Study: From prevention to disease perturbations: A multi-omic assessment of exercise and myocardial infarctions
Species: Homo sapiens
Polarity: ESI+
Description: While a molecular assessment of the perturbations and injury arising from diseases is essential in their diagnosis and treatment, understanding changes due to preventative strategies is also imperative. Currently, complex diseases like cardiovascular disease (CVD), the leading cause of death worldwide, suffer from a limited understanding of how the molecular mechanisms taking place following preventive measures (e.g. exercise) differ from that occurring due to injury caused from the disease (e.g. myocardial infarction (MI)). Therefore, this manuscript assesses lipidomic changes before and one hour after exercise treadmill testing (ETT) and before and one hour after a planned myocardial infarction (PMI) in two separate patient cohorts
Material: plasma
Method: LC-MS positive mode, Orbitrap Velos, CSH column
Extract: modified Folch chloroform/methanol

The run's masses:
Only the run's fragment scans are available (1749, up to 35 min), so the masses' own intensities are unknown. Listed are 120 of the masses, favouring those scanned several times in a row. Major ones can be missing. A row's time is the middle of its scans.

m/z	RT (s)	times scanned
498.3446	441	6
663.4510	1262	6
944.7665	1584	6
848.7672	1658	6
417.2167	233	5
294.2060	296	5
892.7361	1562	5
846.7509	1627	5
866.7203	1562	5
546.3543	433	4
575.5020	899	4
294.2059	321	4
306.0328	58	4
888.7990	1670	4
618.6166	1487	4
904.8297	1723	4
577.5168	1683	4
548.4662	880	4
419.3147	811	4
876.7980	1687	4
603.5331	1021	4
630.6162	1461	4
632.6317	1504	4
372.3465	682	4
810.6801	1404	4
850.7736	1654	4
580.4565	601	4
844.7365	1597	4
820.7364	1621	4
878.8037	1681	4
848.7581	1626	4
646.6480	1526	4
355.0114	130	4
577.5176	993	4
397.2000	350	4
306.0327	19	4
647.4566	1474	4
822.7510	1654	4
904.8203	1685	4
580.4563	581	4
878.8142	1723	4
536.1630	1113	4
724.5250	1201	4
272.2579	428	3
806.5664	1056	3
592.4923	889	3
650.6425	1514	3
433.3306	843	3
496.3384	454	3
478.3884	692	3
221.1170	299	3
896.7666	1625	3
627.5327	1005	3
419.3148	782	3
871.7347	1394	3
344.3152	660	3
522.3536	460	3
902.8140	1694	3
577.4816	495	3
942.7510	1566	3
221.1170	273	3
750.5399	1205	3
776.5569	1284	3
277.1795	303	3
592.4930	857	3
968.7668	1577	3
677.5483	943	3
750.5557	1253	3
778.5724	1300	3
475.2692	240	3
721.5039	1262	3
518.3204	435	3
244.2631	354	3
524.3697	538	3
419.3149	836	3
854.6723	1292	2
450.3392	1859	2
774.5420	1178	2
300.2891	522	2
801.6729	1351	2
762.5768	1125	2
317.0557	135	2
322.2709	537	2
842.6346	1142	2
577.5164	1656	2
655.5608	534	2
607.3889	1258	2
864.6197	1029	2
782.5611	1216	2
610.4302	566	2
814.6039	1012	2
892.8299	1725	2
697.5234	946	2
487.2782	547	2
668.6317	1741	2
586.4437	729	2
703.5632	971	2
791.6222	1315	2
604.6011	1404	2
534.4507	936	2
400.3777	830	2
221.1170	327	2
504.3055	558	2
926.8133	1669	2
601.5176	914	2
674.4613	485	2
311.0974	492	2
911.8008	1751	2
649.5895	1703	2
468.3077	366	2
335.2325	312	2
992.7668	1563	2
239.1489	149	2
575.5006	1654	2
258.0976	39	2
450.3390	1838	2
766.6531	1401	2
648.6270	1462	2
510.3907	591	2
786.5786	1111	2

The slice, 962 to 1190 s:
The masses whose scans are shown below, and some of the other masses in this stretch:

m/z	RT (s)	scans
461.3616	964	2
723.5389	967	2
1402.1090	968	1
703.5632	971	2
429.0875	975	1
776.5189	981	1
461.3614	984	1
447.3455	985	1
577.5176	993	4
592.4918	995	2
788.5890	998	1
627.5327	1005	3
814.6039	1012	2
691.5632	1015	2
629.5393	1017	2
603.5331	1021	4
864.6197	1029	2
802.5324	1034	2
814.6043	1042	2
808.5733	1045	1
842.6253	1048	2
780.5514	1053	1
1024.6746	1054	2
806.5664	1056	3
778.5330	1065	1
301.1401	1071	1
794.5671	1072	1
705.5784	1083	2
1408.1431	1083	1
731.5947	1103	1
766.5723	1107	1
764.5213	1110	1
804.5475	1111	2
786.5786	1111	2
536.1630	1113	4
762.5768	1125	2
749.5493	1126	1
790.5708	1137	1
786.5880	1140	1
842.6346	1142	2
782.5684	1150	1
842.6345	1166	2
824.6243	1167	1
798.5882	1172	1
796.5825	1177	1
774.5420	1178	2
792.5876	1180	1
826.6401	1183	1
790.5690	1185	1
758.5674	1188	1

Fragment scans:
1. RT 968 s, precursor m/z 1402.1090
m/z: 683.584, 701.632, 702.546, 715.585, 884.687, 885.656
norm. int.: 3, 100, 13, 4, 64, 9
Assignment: Best ion formula, uncertain: C78H155N4O12P2+. This ion alone may not settle the call. Some main peaks are unassigned, so the spectrum may be mixed.

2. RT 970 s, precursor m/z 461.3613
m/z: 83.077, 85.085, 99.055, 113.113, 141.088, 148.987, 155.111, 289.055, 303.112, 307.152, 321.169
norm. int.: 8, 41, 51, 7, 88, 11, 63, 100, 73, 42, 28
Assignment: Ion formula C29H49O4+; adduct and structure open. This scan alone may not settle the call. Some main peaks are unassigned, so the spectrum may be mixed.

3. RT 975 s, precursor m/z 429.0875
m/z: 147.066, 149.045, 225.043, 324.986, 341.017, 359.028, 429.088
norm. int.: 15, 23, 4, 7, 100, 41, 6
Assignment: Likely siloxane background ion. Confidence 0.95.

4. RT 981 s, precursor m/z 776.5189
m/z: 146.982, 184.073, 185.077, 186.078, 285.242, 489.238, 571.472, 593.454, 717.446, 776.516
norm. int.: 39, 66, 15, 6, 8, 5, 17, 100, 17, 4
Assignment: A weak lead: PC 34:4, C42H76NO8P, [M+Na]+. Confidence 0.53.
Peak assignments: 776.516: C42H76NNaO8P+ (precursor); 717.446: C39H67NaO8P+ loss of C3H9N; 571.472: C37H63O4+; 489.238: C25H39NaO6P+; 285.242: C17H33O3+; 146.982: C2H5NaO4P+

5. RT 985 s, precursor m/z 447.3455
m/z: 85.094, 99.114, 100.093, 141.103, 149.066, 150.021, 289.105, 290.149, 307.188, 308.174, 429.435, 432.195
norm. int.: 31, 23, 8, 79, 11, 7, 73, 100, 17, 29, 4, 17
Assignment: Best ion formula, uncertain: C28H47O4+. This scan alone may not settle the call. Some main peaks are unassigned, so the spectrum may be mixed.

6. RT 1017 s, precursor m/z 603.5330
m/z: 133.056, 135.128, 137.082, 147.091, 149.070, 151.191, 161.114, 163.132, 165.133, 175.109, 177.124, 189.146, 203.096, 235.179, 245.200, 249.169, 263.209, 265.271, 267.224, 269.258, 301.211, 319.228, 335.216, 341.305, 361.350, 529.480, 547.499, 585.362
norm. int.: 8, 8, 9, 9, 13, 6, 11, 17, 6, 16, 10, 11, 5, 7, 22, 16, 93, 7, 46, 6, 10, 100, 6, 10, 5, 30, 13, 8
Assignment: Best ion formula, uncertain: C39H71O4+.

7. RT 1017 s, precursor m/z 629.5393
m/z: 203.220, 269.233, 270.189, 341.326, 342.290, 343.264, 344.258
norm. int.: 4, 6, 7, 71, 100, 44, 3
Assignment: Best ion formula, uncertain: C41H71O4+. The selected precursor is its M+2 isotope peak.

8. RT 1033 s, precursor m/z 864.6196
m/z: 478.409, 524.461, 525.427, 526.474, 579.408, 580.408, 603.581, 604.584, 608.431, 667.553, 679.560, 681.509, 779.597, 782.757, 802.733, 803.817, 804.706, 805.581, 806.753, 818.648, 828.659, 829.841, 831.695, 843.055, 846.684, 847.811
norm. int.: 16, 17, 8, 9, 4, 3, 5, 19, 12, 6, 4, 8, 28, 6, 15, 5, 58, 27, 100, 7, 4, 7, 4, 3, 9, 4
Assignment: Best ion formula, uncertain: C46H90NO11S+. This scan alone may not settle the call. Some main peaks are unassigned, so the spectrum may be mixed.

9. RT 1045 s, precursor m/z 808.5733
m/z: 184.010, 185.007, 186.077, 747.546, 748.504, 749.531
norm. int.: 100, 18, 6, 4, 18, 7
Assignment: Best ion formula, uncertain: C46H81NO8P+. The selected precursor is its M+2 isotope peak.

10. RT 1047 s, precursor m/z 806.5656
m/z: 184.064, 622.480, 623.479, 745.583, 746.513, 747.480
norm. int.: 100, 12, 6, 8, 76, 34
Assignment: Probably PC 38:6, C46H80NO8P, as [M+H]+. This scan alone may not settle the call. Confidence 0.71.
Peak assignments: 746.513: C43H73NO7P+ loss of C3H8O; 623.479: C37H68O5P+; 622.480: C33H69NO7P+

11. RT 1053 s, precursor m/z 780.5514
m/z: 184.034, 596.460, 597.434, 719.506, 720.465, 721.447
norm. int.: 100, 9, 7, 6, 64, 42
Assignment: Best ion formula, uncertain: C44H79NO8P+. Some main peaks are unassigned, so the spectrum may be mixed.

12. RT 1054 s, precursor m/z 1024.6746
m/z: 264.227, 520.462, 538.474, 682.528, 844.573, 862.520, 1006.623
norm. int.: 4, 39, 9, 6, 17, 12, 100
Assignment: Best ion formula, uncertain: C52H98NO18+. This scan alone may not settle the call. Some main peaks are unassigned, so the spectrum may be mixed.

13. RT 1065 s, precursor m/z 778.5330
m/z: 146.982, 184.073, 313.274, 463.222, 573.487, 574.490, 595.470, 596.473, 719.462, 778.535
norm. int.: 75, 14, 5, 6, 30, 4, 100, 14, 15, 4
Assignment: Best ion formula, uncertain: C42H78NNaO8P+. Confidence 0.51. Class: Glycerophospholipids.
Peak assignments: 778.535: C42H78NNaO8P+ (precursor); 719.462: C39H69NaO8P+ loss of C3H9N; 573.487: C37H65O4+; 463.222: C23H37NaO6P+; 313.274: C19H37O3+; 146.982: C2H5NaO4P+

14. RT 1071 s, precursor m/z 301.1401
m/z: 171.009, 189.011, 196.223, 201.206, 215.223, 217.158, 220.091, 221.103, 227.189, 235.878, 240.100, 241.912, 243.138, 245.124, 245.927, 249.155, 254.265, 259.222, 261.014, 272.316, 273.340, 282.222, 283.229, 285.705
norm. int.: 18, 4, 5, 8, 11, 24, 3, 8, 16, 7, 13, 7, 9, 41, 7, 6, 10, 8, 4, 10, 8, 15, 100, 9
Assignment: Best ion formula, uncertain: C16H22NaO4+.

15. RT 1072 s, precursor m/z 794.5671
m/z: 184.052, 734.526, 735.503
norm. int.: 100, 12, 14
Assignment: Best ion formula, uncertain: C45H81NO8P+.
Peak assignments: 734.526: C43H75O7P+•

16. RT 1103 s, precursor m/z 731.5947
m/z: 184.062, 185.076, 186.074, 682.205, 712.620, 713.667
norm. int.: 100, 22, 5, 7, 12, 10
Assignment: A weak lead: SM 36:2;O2, C41H81N2O6P, [M+H]+. The selected precursor is its M+2 isotope peak. Confidence 0.65.

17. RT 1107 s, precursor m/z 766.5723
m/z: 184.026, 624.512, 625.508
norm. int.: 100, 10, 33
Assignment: Best ion formula, uncertain: C44H81NO7P+. This scan alone may not settle the call. Some main peaks are unassigned, so the spectrum may be mixed.

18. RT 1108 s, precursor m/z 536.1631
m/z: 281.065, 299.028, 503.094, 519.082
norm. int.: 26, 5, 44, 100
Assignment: Likely siloxane background ion. This scan alone may not settle the call. Confidence 0.93.

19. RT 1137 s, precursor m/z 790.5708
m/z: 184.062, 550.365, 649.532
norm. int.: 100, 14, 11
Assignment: Best ion formula, uncertain: C46H81NO7P+. This scan alone may not settle the call.

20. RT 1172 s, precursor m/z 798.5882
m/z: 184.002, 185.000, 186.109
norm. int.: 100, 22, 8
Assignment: Best ion formula, uncertain: C45H83NO8P+.

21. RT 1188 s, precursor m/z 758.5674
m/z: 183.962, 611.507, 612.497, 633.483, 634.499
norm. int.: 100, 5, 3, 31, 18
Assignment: Best ion formula, uncertain: C42H81NO8P+. This scan alone may not settle the call.

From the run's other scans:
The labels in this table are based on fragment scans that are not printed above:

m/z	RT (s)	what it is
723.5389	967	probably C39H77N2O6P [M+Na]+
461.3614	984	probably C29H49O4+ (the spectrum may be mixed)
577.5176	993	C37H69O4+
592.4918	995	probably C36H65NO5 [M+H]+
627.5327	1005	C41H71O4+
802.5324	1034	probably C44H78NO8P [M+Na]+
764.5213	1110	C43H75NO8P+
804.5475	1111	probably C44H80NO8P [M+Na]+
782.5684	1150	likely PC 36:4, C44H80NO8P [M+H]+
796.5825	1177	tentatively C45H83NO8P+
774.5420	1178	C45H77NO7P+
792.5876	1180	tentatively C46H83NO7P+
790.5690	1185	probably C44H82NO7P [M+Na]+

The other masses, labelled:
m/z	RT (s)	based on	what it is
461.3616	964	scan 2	probably C29H49O4+ (the spectrum may be mixed)
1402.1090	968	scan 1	tentatively C78H155N4O12P2+ (the spectrum may be mixed)
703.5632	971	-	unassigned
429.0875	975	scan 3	probably a siloxane background ion
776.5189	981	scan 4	tentatively PC 34:4, C42H76NO8P [M+Na]+
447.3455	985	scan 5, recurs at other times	tentatively C28H47O4+ (the spectrum may be mixed) (perhaps background, or a peak's tail)
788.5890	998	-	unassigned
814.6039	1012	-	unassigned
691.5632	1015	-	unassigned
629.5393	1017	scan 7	perhaps an isotope peak of C41H71O4+
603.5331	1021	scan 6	tentatively C39H71O4+
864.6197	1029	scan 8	tentatively C46H90NO11S+ (the spectrum may be mixed)
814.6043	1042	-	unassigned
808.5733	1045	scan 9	perhaps an isotope peak of C46H81NO8P+
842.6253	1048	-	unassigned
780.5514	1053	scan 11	tentatively C44H79NO8P+ (the spectrum may be mixed)
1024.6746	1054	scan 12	tentatively C52H98NO18+ (the spectrum may be mixed)
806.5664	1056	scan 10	likely PC 38:6, C46H80NO8P [M+H]+
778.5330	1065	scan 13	tentatively C42H78NNaO8P+
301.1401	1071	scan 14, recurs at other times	tentatively C16H22NaO4+ (perhaps background, or a peak's tail)
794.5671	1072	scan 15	tentatively C45H81NO8P+
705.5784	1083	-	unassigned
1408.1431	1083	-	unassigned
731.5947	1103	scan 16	perhaps an isotope peak of C41H82N2O6P+
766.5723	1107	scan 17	tentatively C44H81NO7P+ (the spectrum may be mixed)
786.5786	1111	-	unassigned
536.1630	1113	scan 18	probably a siloxane background ion
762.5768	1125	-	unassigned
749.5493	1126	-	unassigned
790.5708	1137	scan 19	tentatively C46H81NO7P+
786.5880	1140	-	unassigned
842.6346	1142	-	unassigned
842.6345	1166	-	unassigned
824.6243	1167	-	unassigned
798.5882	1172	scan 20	perhaps an isotope peak of C45H83NO8P+
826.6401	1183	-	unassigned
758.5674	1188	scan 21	tentatively C42H81NO8P+